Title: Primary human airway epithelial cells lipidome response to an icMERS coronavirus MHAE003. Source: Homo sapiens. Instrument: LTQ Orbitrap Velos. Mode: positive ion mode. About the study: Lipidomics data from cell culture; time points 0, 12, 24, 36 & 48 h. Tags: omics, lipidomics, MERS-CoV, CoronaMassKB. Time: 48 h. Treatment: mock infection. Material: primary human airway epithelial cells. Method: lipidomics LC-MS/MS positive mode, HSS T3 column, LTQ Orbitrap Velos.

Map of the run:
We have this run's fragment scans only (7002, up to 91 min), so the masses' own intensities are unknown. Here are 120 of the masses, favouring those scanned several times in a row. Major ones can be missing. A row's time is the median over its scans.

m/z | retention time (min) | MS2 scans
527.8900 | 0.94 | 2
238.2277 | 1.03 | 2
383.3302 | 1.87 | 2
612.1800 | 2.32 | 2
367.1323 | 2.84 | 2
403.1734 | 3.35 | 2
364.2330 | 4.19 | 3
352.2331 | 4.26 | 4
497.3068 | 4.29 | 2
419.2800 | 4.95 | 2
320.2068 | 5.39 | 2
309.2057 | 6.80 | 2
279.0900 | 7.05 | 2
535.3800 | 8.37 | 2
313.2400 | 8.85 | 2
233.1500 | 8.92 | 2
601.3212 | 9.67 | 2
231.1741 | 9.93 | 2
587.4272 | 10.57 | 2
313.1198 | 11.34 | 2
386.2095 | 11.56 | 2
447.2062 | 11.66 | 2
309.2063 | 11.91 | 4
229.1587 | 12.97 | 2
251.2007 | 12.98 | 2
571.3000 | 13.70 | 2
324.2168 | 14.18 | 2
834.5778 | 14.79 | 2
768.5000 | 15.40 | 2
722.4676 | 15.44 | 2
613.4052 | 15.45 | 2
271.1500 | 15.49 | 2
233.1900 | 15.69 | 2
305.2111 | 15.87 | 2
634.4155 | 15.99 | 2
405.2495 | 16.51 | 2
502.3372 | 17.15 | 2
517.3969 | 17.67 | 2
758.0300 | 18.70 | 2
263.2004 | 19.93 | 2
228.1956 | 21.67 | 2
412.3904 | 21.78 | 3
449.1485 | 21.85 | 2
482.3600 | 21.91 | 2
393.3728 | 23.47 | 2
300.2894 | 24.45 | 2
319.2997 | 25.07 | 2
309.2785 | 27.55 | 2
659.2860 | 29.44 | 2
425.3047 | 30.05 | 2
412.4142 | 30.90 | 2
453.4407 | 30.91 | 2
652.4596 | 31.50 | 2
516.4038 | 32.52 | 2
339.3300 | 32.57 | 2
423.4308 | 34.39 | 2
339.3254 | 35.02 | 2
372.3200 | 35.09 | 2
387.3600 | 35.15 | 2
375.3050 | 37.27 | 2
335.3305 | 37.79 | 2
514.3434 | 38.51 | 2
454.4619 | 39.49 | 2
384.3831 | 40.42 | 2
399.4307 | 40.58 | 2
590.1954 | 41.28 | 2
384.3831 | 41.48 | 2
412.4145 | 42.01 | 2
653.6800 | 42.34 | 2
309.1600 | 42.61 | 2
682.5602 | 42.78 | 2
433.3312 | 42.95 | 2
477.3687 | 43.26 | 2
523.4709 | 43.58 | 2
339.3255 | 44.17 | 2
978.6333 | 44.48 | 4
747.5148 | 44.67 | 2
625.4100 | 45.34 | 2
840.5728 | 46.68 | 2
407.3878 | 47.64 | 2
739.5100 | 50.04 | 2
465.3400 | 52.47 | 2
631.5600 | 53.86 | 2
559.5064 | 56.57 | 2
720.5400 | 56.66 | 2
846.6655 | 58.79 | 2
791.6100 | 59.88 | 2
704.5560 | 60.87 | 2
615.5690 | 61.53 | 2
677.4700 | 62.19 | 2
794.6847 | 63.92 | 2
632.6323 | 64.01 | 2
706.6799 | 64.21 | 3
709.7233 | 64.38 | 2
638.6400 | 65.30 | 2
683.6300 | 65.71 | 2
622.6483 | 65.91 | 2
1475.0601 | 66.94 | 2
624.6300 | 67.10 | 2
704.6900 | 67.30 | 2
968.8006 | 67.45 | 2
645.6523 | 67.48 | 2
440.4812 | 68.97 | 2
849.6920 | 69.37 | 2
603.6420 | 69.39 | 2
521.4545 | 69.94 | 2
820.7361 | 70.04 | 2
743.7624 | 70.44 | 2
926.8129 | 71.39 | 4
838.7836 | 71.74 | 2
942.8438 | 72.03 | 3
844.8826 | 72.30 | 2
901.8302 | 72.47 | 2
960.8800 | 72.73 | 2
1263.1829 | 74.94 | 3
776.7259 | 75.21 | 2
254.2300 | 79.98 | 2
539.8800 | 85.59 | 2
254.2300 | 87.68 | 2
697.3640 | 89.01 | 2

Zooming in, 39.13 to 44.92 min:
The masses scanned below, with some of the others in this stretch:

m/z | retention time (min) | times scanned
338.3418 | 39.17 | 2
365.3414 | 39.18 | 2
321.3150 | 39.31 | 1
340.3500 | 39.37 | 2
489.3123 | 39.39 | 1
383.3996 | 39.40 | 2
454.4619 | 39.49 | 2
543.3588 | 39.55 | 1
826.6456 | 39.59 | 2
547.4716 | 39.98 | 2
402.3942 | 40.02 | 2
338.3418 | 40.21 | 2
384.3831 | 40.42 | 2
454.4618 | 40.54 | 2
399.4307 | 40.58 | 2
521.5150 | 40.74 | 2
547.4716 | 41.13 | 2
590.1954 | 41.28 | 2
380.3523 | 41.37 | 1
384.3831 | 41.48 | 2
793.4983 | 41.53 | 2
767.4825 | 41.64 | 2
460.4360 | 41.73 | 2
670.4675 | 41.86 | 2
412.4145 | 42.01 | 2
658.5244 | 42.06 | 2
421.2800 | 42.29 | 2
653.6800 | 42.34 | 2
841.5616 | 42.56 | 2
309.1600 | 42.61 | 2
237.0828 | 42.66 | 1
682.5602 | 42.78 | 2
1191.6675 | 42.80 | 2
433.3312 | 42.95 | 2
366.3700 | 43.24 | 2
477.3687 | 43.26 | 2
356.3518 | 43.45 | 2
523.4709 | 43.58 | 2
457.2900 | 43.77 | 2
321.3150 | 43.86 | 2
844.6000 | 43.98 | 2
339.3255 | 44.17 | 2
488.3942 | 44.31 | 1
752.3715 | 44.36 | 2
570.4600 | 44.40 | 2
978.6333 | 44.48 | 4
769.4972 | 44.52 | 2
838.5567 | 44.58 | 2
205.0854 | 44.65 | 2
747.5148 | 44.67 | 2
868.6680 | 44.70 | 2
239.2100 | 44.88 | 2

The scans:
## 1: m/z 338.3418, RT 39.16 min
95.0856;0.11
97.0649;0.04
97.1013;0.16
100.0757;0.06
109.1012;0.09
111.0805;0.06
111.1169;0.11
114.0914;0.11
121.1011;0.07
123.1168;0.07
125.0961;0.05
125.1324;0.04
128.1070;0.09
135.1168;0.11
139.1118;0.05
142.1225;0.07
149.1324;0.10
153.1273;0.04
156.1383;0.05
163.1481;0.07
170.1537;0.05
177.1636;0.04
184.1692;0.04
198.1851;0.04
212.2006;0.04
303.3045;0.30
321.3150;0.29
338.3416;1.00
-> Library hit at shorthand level: FA 22:1 amide | C22H43NO | [M+H]+. Class: fatty acid amide.
Peak formulas, by exact mass:
- 338.3416 C22H44NO+ precursor
- 321.3150 C22H41O+ loss of NH3
- 303.3045 C22H39+ loss of H2O + NH3
- 212.2006 C13H26NO+
- 198.1851 C12H24NO+
- 184.1692 C11H22NO+
- 177.1636 C13H21+
- 170.1537 C10H20NO+
- 163.1481 C12H19+
- 156.1383 C9H18NO+
- 153.1273 C10H17O+
- 149.1324 C11H17+
- 142.1225 C8H16NO+
- 139.1118 C9H15O+
- 135.1168 C10H15+
- 128.1070 C7H14NO+
- 125.1324 C9H17+
- 123.1168 C9H15+
- 121.1011 C9H13+
- 114.0914 C6H12NO+
- 111.1169 C8H15+
- 109.1012 C8H13+
- 97.1013 C7H13+

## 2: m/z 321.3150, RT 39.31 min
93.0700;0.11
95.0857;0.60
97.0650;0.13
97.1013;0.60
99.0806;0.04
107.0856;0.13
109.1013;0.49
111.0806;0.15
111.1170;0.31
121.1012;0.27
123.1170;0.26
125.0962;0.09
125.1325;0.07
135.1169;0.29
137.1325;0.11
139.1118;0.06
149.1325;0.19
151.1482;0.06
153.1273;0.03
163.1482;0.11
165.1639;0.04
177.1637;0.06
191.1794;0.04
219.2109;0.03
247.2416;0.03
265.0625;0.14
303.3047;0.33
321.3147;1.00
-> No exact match. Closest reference: Lactobacillic acid, CCCCCCC1CC1CCCCCCCCCC(=O)O ([M+H-H2O]+ 279.2682), shifted by +42.0470 (+C3H6). Ion formula C22H41O+.
Peak formulas, by exact mass:
- 321.3147 C22H41O+ precursor
- 303.3047 C22H39+ loss of H2O
- 247.2416 C18H31+ loss of C4H10O
- 219.2109 C16H27+
- 191.1794 C14H23+
- 177.1637 C13H21+
- 165.1639 C12H21+
- 163.1482 C12H19+
- 153.1273 C10H17O+
- 151.1482 C11H19+
- 149.1325 C11H17+
- 139.1118 C9H15O+
- 137.1325 C10H17+
- 135.1169 C10H15+
- 125.1325 C9H17+
- 125.0962 C8H13O+
- 123.1170 C9H15+
- 121.1012 C9H13+
- 111.1170 C8H15+
- 111.0806 C7H11O+
- 109.1013 C8H13+
- 107.0856 C8H11+
- 99.0806 C6H11O+
- 97.1013 C7H13+
- 97.0650 C6H9O+
- 95.0857 C7H11+
- 93.0700 C7H9+

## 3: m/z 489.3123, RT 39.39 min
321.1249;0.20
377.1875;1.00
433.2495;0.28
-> Likely formula C29H45O4P ([M+H]+, ion C29H46O4P+). Confidence 0.92.
Peak formulas, by exact mass:
- 433.2495 C25H38O4P+ loss of C4H8
- 377.1875 C21H30O4P+
- 321.1249 C17H22O4P+
Possible structures for C29H45O4P [M+H]+ (probability):
- bis(2,4-ditert-butylphenyl) methyl phosphate, COP(=O)(Oc1ccc(C(C)(C)C)cc1C(C)(C)C)Oc1ccc(C(C)(C)C)cc1C(C)(C)C 0.31
- not listed 0.69

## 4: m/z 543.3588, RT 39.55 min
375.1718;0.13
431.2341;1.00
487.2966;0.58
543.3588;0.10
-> Likely formula C33H51O4P ([M+H]+, ion C33H52O4P+). Confidence 0.91.
Peak formulas, by exact mass:
- 543.3588 C33H52O4P+ precursor
- 487.2966 C29H44O4P+ loss of C4H8
- 431.2341 C25H36O4P+
- 375.1718 C21H28O4P+
Possible structures for C33H51O4P [M+H]+ (probability):
- CCC(C)OP1(=O)Oc2c(cc(C(C)(C)C)cc2C(C)(C)C)Cc2cc(C(C)(C)C)cc(C(C)(C)C)c2O1 0.14
- not listed 0.86

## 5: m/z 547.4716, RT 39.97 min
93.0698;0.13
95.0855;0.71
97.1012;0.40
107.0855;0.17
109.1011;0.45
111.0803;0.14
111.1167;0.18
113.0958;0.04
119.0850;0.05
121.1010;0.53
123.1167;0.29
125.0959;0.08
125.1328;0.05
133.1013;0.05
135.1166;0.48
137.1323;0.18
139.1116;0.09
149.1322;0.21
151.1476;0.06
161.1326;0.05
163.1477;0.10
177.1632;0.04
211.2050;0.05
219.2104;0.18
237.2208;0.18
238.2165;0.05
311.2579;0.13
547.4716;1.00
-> Likely formula C35H64O5 ([M+H-H2O]+, ion C35H63O4+). Confidence 0.92. Likely class: Glycerolipids.
Peak formulas, by exact mass:
- 547.4716 C35H63O4+ precursor
- 311.2579 C19H35O3+
- 237.2208 C16H29O+
- 219.2104 C16H27+
- 211.2050 C14H27O+
- 177.1632 C13H21+
- 163.1477 C12H19+
- 161.1326 C12H17+
- 151.1476 C11H19+
- 149.1322 C11H17+
- 139.1116 C9H15O+
- 137.1323 C10H17+
- 135.1166 C10H15+
- 133.1013 C10H13+
- 125.1328 C9H17+
- 125.0959 C8H13O+
- 123.1167 C9H15+
- 121.1010 C9H13+
- 119.0850 C9H11+
- 113.0958 C7H13O+
- 111.1167 C8H15+
- 111.0803 C7H11O+
- 109.1011 C8H13+
- 107.0855 C8H11+
- 97.1012 C7H13+
- 95.0855 C7H11+
- 93.0698 C7H9+

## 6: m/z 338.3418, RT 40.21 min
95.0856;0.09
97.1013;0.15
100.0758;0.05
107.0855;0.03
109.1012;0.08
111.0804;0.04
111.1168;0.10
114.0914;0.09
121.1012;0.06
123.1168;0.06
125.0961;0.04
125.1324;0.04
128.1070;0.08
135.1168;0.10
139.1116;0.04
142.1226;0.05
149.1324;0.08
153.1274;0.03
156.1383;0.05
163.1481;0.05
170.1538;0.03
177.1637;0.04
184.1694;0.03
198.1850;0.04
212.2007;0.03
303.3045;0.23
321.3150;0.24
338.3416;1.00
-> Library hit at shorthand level: FA 22:1 amide | C22H43NO | [M+H]+. Class: fatty acid amide.
Peak formulas, by exact mass:
- 338.3416 C22H44NO+ precursor
- 321.3150 C22H41O+ loss of NH3
- 303.3045 C22H39+ loss of H2O + NH3
- 212.2007 C13H26NO+
- 198.1850 C12H24NO+
- 184.1694 C11H22NO+
- 177.1637 C13H21+
- 170.1538 C10H20NO+
- 163.1481 C12H19+
- 156.1383 C9H18NO+
- 153.1274 C10H17O+
- 149.1324 C11H17+
- 142.1226 C8H16NO+
- 139.1116 C9H15O+
- 135.1168 C10H15+
- 128.1070 C7H14NO+
- 125.1324 C9H17+
- 125.0961 C8H13O+
- 123.1168 C9H15+
- 121.1012 C9H13+
- 114.0914 C6H12NO+
- 111.1168 C8H15+
- 111.0804 C7H11O+
- 109.1012 C8H13+
- 107.0855 C8H11+
- 100.0758 C5H10NO+
- 97.1013 C7H13+
- 95.0856 C7H11+

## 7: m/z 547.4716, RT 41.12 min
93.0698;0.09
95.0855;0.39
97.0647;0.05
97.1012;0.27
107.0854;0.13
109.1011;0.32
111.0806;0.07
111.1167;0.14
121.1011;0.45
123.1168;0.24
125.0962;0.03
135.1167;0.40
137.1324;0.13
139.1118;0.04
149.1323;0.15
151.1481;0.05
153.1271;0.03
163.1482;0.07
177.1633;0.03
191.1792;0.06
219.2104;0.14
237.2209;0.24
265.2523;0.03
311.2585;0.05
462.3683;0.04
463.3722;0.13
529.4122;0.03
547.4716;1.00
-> Likely formula C35H64O5 ([M+H-H2O]+, ion C35H63O4+). Confidence 0.91. Likely class: Glycerolipids.
Peak formulas, by exact mass:
- 547.4716 C35H63O4+ precursor
- 311.2585 C19H35O3+
- 265.2523 C18H33O+
- 237.2209 C16H29O+
- 219.2104 C16H27+
- 191.1792 C14H23+
- 177.1633 C13H21+
- 163.1482 C12H19+
- 153.1271 C10H17O+
- 151.1481 C11H19+
- 149.1323 C11H17+
- 139.1118 C9H15O+
- 137.1324 C10H17+
- 135.1167 C10H15+
- 125.0962 C8H13O+
- 123.1168 C9H15+
- 121.1011 C9H13+
- 111.1167 C8H15+
- 111.0806 C7H11O+
- 109.1011 C8H13+
- 107.0854 C8H11+
- 97.1012 C7H13+
- 97.0647 C6H9O+
- 95.0855 C7H11+
- 93.0698 C7H9+

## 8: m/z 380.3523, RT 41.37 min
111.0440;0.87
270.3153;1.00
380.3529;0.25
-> Likely formula C24H45NO2 ([M+H]+, ion C24H46NO2+). Confidence 0.92.
Peak formulas, by exact mass:
- 380.3529 C24H46NO2+ precursor
- 270.3153 C18H40N+
- 111.0440 C6H7O2+
Possible structures for C24H45NO2 [M+H]+ (probability):
- CCCCCCCCCCCCCCCCCCNCc1ccc(CO)o1 (in silico) 0.23
- not listed 0.77

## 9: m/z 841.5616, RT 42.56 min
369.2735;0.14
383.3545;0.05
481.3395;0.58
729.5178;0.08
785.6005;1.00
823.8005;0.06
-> Best ion formula, uncertain: C54H73N4O4+. Another ion of the same compound would help confirm this. Much of the strong signal is not assigned to this ion.

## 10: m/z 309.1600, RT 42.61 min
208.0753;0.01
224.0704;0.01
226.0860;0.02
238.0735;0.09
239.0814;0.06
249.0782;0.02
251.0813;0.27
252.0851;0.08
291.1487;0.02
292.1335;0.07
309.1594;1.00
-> Likely formula C19H20N2O2 ([M+H]+, ion C19H21N2O2+). Confidence 0.96. Likely class: Anthracenes.
Peak formulas, by exact mass:
- 309.1594 C19H21N2O2+ precursor
- 292.1335 C19H18NO2+ loss of NH3
- 291.1487 C19H19N2O+ loss of H2O
- 251.0813 C15H11N2O2+ loss of C4H10
- 239.0814 C14H11N2O2+ loss of C5H10
- 238.0735 C14H10N2O2+•
- 226.0860 C14H12NO2+ loss of C5H9N
- 224.0704 C14H10NO2+ loss of C5H11N
- 208.0753 C14H10NO+
Possible structures for C19H20N2O2 [M+H]+ (probability):
- 1-amino-4-(pentylamino)anthracene-9,10-dione, CCCCCNc1ccc(N)c2c1C(=O)c1ccccc1C2=O 0.07
- CC(C)CCNc1ccc(N)c2c1C(=O)c1ccccc1C2=O (in silico) 0.05
- not listed 0.88

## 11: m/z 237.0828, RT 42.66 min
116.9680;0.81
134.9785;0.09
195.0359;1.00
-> Reads as inorganic or metal-containing ion. Confidence 0.93.

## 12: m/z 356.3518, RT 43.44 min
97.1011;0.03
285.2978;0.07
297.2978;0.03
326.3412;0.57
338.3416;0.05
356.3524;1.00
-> Likely formula C22H45NO2 ([M+H]+, ion C22H46NO2+). Confidence 0.96.
Peak formulas, by exact mass:
- 356.3524 C22H46NO2+ precursor
- 338.3416 C22H44NO+ loss of H2O
- 326.3412 C21H44NO+ loss of CH2O
- 97.1011 C7H13+

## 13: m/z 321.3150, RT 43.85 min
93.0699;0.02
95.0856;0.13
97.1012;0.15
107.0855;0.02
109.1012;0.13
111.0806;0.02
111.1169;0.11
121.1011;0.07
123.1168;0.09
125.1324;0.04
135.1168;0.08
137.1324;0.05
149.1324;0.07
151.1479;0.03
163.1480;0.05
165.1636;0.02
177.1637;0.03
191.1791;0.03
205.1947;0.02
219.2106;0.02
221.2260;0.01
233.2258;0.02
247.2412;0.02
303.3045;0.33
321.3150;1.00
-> The ion is C22H41O+. Confidence 1.00. Likely class: Fatty Acyls.
Peak formulas, by exact mass:
- 321.3150 C22H41O+ precursor
- 303.3045 C22H39+ loss of H2O
- 247.2412 C18H31+ loss of C4H10O
- 233.2258 C17H29+ loss of C5H12O
- 221.2260 C16H29+
- 219.2106 C16H27+
- 205.1947 C15H25+
- 191.1791 C14H23+
- 177.1637 C13H21+
- 165.1636 C12H21+
- 163.1480 C12H19+
- 151.1479 C11H19+
- 149.1324 C11H17+
- 137.1324 C10H17+
- 135.1168 C10H15+
- 125.1324 C9H17+
- 123.1168 C9H15+
- 121.1011 C9H13+
- 111.1169 C8H15+
- 111.0806 C7H11O+
- 109.1012 C8H13+
- 107.0855 C8H11+
- 97.1012 C7H13+
- 95.0856 C7H11+
- 93.0699 C7H9+

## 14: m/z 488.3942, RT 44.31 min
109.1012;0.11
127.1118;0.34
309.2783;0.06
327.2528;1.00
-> Best ion formula, uncertain: C27H54NO6+.
Peak formulas, by exact mass:
- 327.2528 C19H35O4+
- 309.2783 C20H37O2+
- 127.1118 C8H15O+
- 109.1012 C8H13+

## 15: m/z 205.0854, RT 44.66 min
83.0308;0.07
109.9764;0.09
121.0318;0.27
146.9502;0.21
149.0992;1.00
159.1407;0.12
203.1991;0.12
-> Best ion formula, uncertain: C12H13O3+. A better scan would help confirm this. Much of the strong signal is not assigned to this ion.

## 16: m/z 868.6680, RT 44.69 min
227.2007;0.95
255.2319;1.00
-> Likely formula C46H90O13 ([M+NH4]+, ion C46H94NO13+). Confidence 0.93. Likely class: Glycerolipids.
Peak formulas, by exact mass:
- 255.2319 C16H31O2+
- 227.2007 C14H27O2+
Possible structures for C46H90O13 [M+NH4]+ (probability):
- CCCCCCCCCCCCCC(=O)OCCOCCOCCOCCOCCOCCOCCOCCOCCOCCOC(=O)CCCCCCCCCCC (in silico) 0.22
- not listed 0.78

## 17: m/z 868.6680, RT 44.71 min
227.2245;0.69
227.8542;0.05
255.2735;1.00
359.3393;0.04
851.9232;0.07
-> The ion is C46H94NO13+. A better scan would help confirm this. Much of the strong signal is not assigned to this ion.

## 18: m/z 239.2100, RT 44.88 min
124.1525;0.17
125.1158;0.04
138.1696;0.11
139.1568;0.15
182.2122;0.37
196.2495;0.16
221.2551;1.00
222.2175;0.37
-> The ion is C14H27N2O+. A better scan would help confirm this. Much of the strong signal is not assigned to this ion.

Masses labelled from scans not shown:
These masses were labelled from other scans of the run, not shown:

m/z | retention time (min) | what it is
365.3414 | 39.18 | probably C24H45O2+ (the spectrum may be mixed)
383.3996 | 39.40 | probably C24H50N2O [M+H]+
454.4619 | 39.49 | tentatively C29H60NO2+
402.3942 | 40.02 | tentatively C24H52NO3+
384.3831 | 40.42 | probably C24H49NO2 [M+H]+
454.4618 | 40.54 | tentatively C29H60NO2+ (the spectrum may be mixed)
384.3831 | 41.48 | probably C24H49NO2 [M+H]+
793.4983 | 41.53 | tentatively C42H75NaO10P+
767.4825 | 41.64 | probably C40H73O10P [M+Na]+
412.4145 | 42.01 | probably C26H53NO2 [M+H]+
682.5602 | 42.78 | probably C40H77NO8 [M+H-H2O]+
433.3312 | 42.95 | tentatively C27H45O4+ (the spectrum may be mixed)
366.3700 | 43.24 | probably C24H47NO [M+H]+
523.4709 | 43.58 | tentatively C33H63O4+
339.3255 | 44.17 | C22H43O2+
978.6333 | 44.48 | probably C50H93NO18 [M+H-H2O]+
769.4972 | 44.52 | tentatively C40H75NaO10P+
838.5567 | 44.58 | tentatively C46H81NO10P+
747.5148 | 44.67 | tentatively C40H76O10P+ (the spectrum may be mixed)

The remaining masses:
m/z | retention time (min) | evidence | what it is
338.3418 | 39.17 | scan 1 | putatively FA 22:1 amide, C22H43NO [M+H]+, usually a lab contaminant
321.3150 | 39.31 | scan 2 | C22H41O+
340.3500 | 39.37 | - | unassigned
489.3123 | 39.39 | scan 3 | probably C29H45O4P [M+H]+
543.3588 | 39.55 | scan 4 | probably C33H51O4P [M+H]+
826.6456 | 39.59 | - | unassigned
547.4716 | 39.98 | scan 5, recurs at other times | probably C35H64O5 [M+H-H2O]+ (perhaps background, or a peak's tail)
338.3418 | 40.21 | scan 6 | putatively FA 22:1 amide, C22H43NO [M+H]+, usually a lab contaminant
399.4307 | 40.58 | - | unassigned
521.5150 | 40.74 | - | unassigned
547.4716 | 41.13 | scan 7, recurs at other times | probably C35H64O5 [M+H-H2O]+ (perhaps background, or a peak's tail)
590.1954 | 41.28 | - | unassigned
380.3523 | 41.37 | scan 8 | probably C24H45NO2 [M+H]+
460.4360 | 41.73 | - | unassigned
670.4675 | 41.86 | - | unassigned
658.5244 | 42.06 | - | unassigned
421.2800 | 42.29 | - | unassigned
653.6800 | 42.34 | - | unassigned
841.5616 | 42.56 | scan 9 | tentatively C54H73N4O4+ (the spectrum may be mixed)
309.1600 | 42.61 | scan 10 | probably C19H20N2O2 [M+H]+
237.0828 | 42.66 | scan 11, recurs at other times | probably an inorganic or metal-containing ion (perhaps background, or a peak's tail)
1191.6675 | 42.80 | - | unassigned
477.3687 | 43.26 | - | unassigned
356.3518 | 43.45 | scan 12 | probably C22H45NO2 [M+H]+
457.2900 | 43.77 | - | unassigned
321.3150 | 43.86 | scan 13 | C22H41O+
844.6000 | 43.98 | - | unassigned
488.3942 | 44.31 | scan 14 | tentatively C27H54NO6+
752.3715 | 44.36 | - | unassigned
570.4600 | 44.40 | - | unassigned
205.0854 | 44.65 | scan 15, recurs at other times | tentatively C12H13O3+ (the spectrum may be mixed) (perhaps background, or a peak's tail)
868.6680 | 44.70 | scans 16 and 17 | probably C46H90O13 [M+NH4]+
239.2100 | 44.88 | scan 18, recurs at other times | probably C14H27N2O+ (the spectrum may be mixed) (perhaps background, or a peak's tail)